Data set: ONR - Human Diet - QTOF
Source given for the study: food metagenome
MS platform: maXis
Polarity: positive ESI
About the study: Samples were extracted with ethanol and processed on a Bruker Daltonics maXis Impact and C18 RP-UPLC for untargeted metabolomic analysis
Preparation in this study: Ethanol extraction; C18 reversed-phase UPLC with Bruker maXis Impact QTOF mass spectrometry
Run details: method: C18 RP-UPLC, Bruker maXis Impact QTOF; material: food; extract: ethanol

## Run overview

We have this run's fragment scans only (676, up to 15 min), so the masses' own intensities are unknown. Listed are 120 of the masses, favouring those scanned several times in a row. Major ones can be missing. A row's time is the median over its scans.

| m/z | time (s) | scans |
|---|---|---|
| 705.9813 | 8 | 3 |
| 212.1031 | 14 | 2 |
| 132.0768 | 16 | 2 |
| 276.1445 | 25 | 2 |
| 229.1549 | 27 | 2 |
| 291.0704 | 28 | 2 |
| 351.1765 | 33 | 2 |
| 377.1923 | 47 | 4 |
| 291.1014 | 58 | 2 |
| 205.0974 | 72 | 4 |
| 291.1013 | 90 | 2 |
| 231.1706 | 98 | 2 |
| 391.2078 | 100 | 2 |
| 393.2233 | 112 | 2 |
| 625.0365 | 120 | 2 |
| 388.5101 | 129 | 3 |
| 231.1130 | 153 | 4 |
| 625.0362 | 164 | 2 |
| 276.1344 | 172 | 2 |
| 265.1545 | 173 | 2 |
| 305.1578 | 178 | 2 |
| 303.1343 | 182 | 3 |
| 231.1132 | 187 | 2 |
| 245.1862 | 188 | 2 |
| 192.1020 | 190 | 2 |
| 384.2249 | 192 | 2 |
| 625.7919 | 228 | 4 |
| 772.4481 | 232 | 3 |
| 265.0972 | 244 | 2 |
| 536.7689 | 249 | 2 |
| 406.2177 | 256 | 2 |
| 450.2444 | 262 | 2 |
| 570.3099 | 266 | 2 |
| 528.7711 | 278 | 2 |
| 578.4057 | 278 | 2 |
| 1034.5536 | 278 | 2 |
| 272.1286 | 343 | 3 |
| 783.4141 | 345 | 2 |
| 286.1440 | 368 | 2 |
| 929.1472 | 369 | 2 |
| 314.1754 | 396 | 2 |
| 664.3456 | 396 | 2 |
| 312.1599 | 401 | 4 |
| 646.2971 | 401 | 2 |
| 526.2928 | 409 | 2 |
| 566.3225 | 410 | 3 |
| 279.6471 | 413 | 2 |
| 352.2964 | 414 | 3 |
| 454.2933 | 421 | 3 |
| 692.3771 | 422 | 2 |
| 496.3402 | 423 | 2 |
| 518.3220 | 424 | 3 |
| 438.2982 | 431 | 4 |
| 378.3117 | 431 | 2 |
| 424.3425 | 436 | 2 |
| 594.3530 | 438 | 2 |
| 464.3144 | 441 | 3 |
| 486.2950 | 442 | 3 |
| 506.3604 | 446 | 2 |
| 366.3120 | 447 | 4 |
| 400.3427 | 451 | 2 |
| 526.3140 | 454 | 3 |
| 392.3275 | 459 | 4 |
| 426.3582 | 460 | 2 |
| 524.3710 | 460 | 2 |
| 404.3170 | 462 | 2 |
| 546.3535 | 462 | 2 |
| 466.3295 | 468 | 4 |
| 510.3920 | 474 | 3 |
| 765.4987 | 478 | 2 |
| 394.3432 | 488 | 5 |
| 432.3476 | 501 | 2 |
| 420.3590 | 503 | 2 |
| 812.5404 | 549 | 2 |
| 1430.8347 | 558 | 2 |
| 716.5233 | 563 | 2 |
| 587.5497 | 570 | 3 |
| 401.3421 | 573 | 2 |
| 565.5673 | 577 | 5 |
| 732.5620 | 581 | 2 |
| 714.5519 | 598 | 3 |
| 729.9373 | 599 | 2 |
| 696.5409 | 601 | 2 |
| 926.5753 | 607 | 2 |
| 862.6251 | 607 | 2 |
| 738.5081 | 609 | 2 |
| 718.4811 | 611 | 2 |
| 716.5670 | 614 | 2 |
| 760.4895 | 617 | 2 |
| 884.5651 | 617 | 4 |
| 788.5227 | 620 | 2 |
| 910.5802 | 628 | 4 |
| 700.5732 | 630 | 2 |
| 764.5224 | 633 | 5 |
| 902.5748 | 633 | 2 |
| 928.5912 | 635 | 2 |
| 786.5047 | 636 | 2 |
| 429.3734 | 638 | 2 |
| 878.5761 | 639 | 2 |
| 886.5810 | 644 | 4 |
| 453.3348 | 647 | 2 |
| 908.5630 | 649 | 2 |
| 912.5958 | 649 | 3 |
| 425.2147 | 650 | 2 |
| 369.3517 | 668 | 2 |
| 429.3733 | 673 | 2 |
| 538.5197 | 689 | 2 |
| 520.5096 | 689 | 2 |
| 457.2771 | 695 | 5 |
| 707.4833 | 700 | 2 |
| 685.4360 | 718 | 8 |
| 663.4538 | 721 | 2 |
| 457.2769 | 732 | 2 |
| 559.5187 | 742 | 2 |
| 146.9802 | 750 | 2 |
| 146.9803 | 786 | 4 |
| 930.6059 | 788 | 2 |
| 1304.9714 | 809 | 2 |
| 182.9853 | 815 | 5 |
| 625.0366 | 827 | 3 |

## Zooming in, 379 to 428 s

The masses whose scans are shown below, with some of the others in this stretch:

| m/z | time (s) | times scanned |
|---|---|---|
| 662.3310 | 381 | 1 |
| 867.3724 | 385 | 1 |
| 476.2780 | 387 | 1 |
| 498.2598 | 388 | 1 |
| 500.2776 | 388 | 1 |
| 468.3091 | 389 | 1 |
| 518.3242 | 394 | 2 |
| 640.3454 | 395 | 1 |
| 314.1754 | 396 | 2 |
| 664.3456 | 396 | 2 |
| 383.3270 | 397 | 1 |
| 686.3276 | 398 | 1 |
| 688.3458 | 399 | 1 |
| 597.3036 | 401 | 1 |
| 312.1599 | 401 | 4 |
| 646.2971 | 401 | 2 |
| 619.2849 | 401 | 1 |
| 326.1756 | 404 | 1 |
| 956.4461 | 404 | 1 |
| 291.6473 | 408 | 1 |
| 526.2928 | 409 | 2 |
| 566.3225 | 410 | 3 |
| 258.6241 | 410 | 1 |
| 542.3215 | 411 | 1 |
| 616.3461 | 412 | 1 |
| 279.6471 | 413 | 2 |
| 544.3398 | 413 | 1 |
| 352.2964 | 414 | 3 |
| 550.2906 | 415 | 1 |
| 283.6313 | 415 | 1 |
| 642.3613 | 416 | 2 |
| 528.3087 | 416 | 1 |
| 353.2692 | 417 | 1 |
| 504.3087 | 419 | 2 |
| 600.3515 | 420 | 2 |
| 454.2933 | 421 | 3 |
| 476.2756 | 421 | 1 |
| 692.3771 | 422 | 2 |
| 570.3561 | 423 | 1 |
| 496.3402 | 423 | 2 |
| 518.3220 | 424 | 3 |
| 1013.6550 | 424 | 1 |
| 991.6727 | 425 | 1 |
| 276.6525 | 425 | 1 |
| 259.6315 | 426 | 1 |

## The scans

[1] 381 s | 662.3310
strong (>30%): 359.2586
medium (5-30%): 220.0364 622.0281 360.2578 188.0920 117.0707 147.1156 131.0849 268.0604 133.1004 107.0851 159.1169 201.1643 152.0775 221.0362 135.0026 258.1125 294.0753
Ion C31H53NO12P+, likely [M+H]+ of C31H52NO12P; structure open. Class: Glycerophospholipids.
Annotated peaks: 359.2586 = C23H35O3+; 268.0604 = C15H10NO4+; 258.1125 = C15H16NO3+; 221.0362 = C11H10O3P+; 220.0364 = C7H11NO5P+; 201.1643 = C15H21+; 188.0920 = C8H14NO4+; 159.1169 = C12H15+; 133.1004 = C10H13+; 131.0849 = C10H11+; 117.0707 = C9H9+; 107.0851 = C8H11+
Candidates for C31H52NO12P [M+H]+, with the chance of each: CCC=CCC=CCC=CCC=CCC=CCCCC(=O)OC(CO)COP(=O)(O)OCCNCC1(O)OCC(O)C(O)C1O (in silico) (0.18); CCC=CCC=CCC=CCC=CCC=CCCCC(=O)OCC(O)COP(=O)(O)OCCNCC1(O)OCC(O)C(O)C1O (in silico) (0.05); something else (0.77)

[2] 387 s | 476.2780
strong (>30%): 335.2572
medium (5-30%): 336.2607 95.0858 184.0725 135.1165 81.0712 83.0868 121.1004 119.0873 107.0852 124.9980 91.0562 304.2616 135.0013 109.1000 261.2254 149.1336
Ion formula C23H43NO7P+; adduct and structure open.

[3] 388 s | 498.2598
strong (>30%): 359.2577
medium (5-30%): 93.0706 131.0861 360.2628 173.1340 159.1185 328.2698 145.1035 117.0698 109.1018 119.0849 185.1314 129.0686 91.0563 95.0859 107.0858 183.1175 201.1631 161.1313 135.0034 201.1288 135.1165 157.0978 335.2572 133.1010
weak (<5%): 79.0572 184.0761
Ion formula C23H42NNaO7P+; adduct and structure open. This scan alone may not settle the call.

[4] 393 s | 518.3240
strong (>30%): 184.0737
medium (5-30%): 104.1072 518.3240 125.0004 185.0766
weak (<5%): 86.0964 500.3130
Ion C26H49NO7P+, likely [M+H]+ of C26H48NO7P; structure open. Class: Glycerophospholipids.
Annotated peaks: 518.3240 = C26H49NO7P+ precursor; 500.3130 = C26H47NO6P+; 184.0737 = C5H15NO4P+; 125.0004 = C2H6O4P+; 104.1072 = C5H14NO+; 86.0964 = C5H12N+

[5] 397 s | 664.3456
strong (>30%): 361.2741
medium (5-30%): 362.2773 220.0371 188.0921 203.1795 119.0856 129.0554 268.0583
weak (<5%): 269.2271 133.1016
Ion C31H55NO12P+, likely [M+H]+ of C31H54NO12P; structure open.
Annotated peaks: 361.2741 = C23H37O3+; 269.2271 = C20H29+; 268.0583 = C8H15NO7P+; 220.0371 = C7H11NO5P+; 203.1795 = C15H23+; 188.0921 = C8H14NO4+; 133.1016 = C10H13+; 129.0554 = C6H9O3+; 119.0856 = C9H11+
Candidates for C31H54NO12P [M+H]+, with the chance of each: CCCCCC=CCC=CCC=CCC=CCCCC(=O)OC(CO)COP(=O)(O)OCCNCC1(O)OCC(O)C(O)C1O (in silico) (0.15); CCCCCC=CCC=CCC=CCC=CCCCC(=O)OCC(O)COP(=O)(O)OCCNCC1(O)OCC(O)C(O)C1O (in silico) (0.06); something else (0.79)

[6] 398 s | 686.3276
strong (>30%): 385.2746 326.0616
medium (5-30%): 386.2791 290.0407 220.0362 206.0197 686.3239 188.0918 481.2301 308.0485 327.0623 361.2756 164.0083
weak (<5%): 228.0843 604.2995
Appears at about the same time as scan 5, and the two masses fit one molecule, C31H54NO12P, as [M+H]+ there and [M+Na]+ here. The ion is then C31H54NNaO12P+.
Annotated peaks: 686.3239 = C31H54NNaO12P+ precursor; 385.2746 = C25H37O3+; 326.0616 = C8H18NNaO9P+; 290.0407 = C8H14NNaO7P+; 228.0843 = C8H15NNaO5+; 220.0362 = C11H8O5+•; 206.0197 = C4H10NNaO5P+; 188.0918 = C8H14NO4+; 164.0083 = C2H8NNaO4P+

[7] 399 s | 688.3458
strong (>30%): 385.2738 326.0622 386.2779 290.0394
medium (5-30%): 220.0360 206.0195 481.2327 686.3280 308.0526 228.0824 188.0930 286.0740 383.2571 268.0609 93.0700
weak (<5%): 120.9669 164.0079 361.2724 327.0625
Tentatively CCC=CCC=CCC=CCC=CCC=CCC=CCCC(=O)OC(CO)COP(=O)(O)OCCNCC1(O)OCC(O)C(O)C1O or a related isomer (C33H54NO12P, [M+H]+). This scan alone may not settle the call.
Annotated peaks: 481.2327 = C24H35NO9+•; 385.2738 = C25H37O3+; 383.2571 = C18H40O6P+; 327.0625 = C14H16O7P+; 308.0526 = C10H15NO8P+; 268.0609 = C15H10NO4+; 220.0360 = C11H8O5+•; 93.0700 = C7H9+
Candidates for C33H54NO12P [M+H]+, with the chance of each: CCC=CCC=CCC=CCC=CCC=CCC=CCCC(=O)OC(CO)COP(=O)(O)OCCNCC1(O)OCC(O)C(O)C1O (0.27); CCC=CCC=CCC=CCC=CCC=CCC=CCCC(=O)OCC(O)COP(=O)(O)OCCNCC1(O)OCC(O)C(O)C1O (0.24); something else (0.49)

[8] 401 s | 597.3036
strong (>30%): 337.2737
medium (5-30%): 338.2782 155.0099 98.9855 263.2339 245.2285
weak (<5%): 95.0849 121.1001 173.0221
A weak lead: LPI 18:2, C27H49O12P, [M+H]+.
Annotated peaks: 337.2737 = C21H37O3+; 173.0221 = C3H10O6P+; 155.0099 = C3H8O5P+; 95.0849 = C7H11+

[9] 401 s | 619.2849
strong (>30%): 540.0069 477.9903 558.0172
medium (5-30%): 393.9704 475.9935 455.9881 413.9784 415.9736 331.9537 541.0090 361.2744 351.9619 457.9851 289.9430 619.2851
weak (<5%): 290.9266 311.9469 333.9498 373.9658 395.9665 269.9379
Appears at about the same time as scan 8, and together they fit one molecule, C27H49O12P, as [M+H]+ there and [M+Na]+ here. The ion is then C27H49NaO12P+.

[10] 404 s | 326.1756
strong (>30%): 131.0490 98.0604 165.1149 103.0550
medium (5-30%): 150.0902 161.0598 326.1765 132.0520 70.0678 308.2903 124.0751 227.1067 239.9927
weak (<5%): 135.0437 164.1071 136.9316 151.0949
Likely O=C(C=CC=CCCC=Cc1ccc2c(c1)OCO2)N1CCCC1 (C20H23NO3, [M+H]+). Class: Benzodioxoles.
Annotated peaks: 326.1765 = C20H24NO3+ precursor; 227.1067 = C15H15O2+ from *C=CC=CCCC=Cc1ccc2c(c1)OCO2; 165.1149 = C10H15NO+•; 164.1071 = C10H14NO+ from *CC=CC=CC(=O)N1CCCC1; 161.0598 = C10H9O2+ from *CC=Cc1ccc2c(c1)OCO2; 135.0437 = C8H7O2+; 131.0490 = C9H7O+; 124.0751 = C7H10NO+ from *C=CC(=O)N1CCCC1; 103.0550 = C8H7+; 98.0604 = C5H8NO+ from *C(=O)N1CCCC1
Candidates for C20H23NO3 [M+H]+, with the chance of each: O=C(C=CC=CCCC=Cc1ccc2c(c1)OCO2)N1CCCC1 (0.70); something else (0.30)

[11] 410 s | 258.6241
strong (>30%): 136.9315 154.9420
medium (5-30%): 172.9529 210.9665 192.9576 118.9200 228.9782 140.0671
Likely inorganic or metal-containing ion.

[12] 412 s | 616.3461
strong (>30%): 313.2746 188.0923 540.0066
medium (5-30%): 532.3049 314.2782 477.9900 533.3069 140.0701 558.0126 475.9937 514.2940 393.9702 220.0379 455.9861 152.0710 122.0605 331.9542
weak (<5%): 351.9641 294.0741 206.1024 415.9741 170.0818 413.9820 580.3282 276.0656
Ion C27H55NO12P+, likely [M+H]+ of C27H54NO12P; structure open. Class: Glycerophospholipids.
Annotated peaks: 532.3049 = C26H47NO8P+; 514.2940 = C26H45NO7P+; 313.2746 = C19H37O3+; 294.0741 = C10H17NO7P+; 220.0379 = C7H11NO5P+; 206.1024 = C8H16NO5+; 188.0923 = C8H14NO4+; 170.0818 = C8H12NO3+; 152.0710 = C8H10NO2+; 140.0701 = C7H10NO2+; 122.0605 = C7H8NO+
Candidates for C27H54NO12P [M+H]+, with the chance of each: CCCCCCCCCCCCCCCC(=O)OCC(O)COP(=O)(O)OCCNCC1(O)OCC(O)C(O)C1O (0.41); CCCCCCCCCCCCCCCC(=O)OC(CO)COP(=O)(O)OCCNCC1(O)OCC(O)C(O)C1O (0.13); something else (0.46)

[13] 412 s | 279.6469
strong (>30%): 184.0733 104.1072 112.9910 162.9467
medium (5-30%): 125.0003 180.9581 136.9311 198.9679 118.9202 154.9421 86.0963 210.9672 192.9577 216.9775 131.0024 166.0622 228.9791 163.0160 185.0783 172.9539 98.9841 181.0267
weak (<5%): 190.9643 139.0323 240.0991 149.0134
No confident formula. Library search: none.

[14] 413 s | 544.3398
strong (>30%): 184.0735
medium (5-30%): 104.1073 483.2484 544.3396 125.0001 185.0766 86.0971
Likely the lipid LPC 20:4 (C28H50NO7P, [M+H]+).
Annotated peaks: 544.3396 = C28H51NO7P+ precursor; 184.0735 = C5H15NO4P+; 125.0001 = C2H6O4P+; 104.1073 = C5H14NO+; 86.0971 = C5H12N+

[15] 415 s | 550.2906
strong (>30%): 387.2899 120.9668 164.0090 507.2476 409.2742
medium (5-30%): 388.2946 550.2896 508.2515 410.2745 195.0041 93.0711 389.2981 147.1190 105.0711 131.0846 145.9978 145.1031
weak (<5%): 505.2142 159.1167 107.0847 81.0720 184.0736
Likely the lipid LPE 22:5 (C27H46NO7P, [M+Na]+).
Annotated peaks: 550.2896 = C27H46NNaO7P+ precursor; 507.2476 = C25H41NaO7P+; 409.2742 = C23H40NO3P+•; 387.2899 = C25H39O3+; 195.0041 = C3H9NaO6P+; 164.0090 = C2H8NNaO4P+; 159.1167 = C12H15+; 145.9978 = C2H6NNaO3P+; 107.0847 = C8H11+

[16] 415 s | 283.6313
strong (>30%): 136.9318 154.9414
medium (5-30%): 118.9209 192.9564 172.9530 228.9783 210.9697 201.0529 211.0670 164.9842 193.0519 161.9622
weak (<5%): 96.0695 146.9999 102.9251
Likely inorganic or metal-containing ion.

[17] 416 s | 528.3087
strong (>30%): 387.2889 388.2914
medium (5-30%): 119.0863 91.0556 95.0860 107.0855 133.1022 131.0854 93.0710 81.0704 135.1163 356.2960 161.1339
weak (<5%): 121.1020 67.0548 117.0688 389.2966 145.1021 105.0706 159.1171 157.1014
Comes out with scan 15, and together they fit one molecule, C27H46NO7P, as [M+Na]+ there and [M+H]+ here. LPE 22:5, C27H46NO7P, [M+H]+; lysophosphatidylethanolamine by its class-specific fragments.
Annotated peaks: 387.2889 = C25H39O3+; 356.2960 = C24H38NO+; 159.1171 = C12H15+; 157.1014 = C12H13+; 145.1021 = C11H13+; 135.1163 = C10H15+; 133.1022 = C10H13+; 131.0854 = C10H11+; 121.1020 = C9H13+; 119.0863 = C9H11+; 107.0855 = C8H11+; 105.0706 = C8H9+; 95.0860 = C7H11+; 93.0710 = C7H9+; 81.0704 = C6H9+; 67.0548 = C5H7+

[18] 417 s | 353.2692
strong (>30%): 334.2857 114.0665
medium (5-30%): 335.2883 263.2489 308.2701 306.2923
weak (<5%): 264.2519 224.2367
Ion formula C21H37O4+; adduct and structure open. This scan alone may not settle the call. Some main peaks are unassigned, so the spectrum may be mixed.

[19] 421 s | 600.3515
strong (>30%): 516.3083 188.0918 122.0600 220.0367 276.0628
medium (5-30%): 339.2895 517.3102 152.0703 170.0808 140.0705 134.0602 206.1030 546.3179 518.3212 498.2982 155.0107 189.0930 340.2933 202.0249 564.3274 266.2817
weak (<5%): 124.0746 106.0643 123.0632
Fragments with one fitting formula: 140.0705 C7H10NO2+, 122.0600 C7H8NO+. No confident formula. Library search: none.

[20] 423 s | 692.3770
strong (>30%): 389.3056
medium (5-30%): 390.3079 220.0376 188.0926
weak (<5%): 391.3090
Ion C33H59NO12P+, likely [M+H]+ of C33H58NO12P; structure open. Class: Glycerophospholipids.
Annotated peaks: 389.3056 = C25H41O3+; 220.0376 = C7H11NO5P+; 188.0926 = C8H14NO4+
Candidates for C33H58NO12P [M+H]+, with the chance of each: CCCCCC=CCC=CCC=CCC=CCCCCCC(=O)OC(CO)COP(=O)(O)OCCNCC1(O)OCC(O)C(O)C1O (in silico) (0.11); CCCCCC=CCC=CCC=CCC=CCCCCCC(=O)OCC(O)COP(=O)(O)OCCNCC1(O)OCC(O)C(O)C1O (in silico) (0.03); something else (0.86)

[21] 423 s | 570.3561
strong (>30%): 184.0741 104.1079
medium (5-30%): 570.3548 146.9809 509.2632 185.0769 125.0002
Likely the lipid LPC 22:5 (C30H52NO7P, [M+H]+).
Annotated peaks: 570.3548 = C30H53NO7P+ precursor; 184.0741 = C5H15NO4P+; 125.0002 = C2H6O4P+; 104.1079 = C5H14NO+

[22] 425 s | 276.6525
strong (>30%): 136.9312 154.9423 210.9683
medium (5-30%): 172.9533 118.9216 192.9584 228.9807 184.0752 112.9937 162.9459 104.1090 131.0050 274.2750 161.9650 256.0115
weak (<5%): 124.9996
Likely inorganic or metal-containing ion.

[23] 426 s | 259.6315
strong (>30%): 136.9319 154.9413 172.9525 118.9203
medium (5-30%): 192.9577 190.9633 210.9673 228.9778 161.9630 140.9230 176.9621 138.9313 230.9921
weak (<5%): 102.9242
Likely inorganic or metal-containing ion.

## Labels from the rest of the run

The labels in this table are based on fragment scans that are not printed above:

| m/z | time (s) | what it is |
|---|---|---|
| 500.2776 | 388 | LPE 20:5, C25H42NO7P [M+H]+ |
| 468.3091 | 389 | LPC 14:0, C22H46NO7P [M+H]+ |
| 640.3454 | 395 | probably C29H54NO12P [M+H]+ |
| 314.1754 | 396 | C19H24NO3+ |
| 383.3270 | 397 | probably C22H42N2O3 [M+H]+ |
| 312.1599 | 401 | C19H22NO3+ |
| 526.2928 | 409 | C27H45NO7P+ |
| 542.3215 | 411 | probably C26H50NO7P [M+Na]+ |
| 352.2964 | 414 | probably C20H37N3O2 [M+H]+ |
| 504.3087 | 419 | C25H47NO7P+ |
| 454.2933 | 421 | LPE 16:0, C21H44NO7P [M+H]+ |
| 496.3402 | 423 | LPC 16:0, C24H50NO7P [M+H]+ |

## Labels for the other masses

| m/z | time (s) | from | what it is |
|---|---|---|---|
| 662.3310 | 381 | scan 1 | probably C31H52NO12P [M+H]+ |
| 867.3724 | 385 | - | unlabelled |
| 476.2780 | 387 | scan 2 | probably C23H43NO7P+ |
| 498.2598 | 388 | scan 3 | probably C23H42NNaO7P+ |
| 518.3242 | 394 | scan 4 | probably C26H48NO7P [M+H]+ |
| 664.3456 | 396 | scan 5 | probably C31H54NO12P [M+H]+ |
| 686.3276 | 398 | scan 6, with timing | probably [M+Na]+ of the molecule that gives 664.3456 (C31H54NO12P) |
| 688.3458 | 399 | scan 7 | tentatively CCC=CCC=CCC=CCC=CCC=CCC=CCCC(=O)OC(CO)COP(=O)(O)OCCNCC1(O)OCC(O)C(O)C1O or an isomer, C33H54NO12P [M+H]+ |
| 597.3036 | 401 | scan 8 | tentatively LPI 18:2, C27H49O12P [M+H]+ |
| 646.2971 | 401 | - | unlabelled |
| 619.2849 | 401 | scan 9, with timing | probably [M+Na]+ of the molecule that gives 597.3036 (tentatively LPI 18:2) |
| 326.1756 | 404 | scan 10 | likely O=C(C=CC=CCCC=Cc1ccc2c(c1)OCO2)N1CCCC1, C20H23NO3 [M+H]+ |
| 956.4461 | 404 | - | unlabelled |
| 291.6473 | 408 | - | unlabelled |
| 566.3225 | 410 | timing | probably [M+Na]+ of the molecule that gives 544.3398 (likely LPC 20:4) |
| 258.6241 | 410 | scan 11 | probably an inorganic or metal-containing ion |
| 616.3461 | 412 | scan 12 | probably C27H54NO12P [M+H]+ |
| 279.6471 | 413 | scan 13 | unlabelled |
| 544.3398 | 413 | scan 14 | likely LPC 20:4, C28H50NO7P [M+H]+ |
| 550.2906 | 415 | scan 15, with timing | probably [M+Na]+ of the molecule that gives 528.3087 (LPE 22:5) |
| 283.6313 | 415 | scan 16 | probably an inorganic or metal-containing ion |
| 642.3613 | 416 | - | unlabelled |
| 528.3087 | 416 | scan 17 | LPE 22:5, C27H46NO7P [M+H]+ |
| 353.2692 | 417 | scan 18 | probably C21H37O4+ (the spectrum may be mixed) |
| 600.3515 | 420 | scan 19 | unlabelled |
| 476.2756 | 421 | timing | probably [M+Na]+ of the molecule that gives 454.2933 (LPE 16:0) |
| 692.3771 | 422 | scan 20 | probably C33H58NO12P [M+H]+ |
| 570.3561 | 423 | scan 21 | likely LPC 22:5, C30H52NO7P [M+H]+ |
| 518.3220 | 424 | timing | probably [M+Na]+ of the molecule that gives 496.3402 (LPC 16:0) |
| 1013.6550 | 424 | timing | probably [2M+Na]+ of the molecule that gives 496.3402 (LPC 16:0) |
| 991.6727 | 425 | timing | probably [2M+H]+ of the molecule that gives 496.3402 (LPC 16:0) |
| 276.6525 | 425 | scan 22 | probably an inorganic or metal-containing ion |
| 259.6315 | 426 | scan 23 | probably an inorganic or metal-containing ion |

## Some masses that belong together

- At 396 s, 2 masses probably come from one molecule, C31H54NO12P: 664.3456 [M+H]+ and 686.3276 [M+Na]+.
- At 401 s, 2 masses probably come from one molecule, tentatively LPI 18:2 (C27H49O12P): 597.3036 [M+H]+ and 619.2849 [M+Na]+.
- At 413 s, 2 masses probably come from one molecule, likely LPC 20:4 (C28H50NO7P): 544.3398 [M+H]+ and 566.3225 [M+Na]+.
- At 416 s, 2 masses probably come from one molecule, LPE 22:5 (C27H46NO7P): 528.3087 [M+H]+ and 550.2906 [M+Na]+.
- At 421 s, 2 masses probably come from one molecule, LPE 16:0 (C21H44NO7P): 454.2933 [M+H]+ and 476.2756 [M+Na]+.
- At 423 s, 4 masses probably come from one molecule, LPC 16:0 (C24H50NO7P): 496.3402 [M+H]+, 518.3220 [M+Na]+, 991.6727 [2M+H]+ and 1013.6550 [2M+Na]+.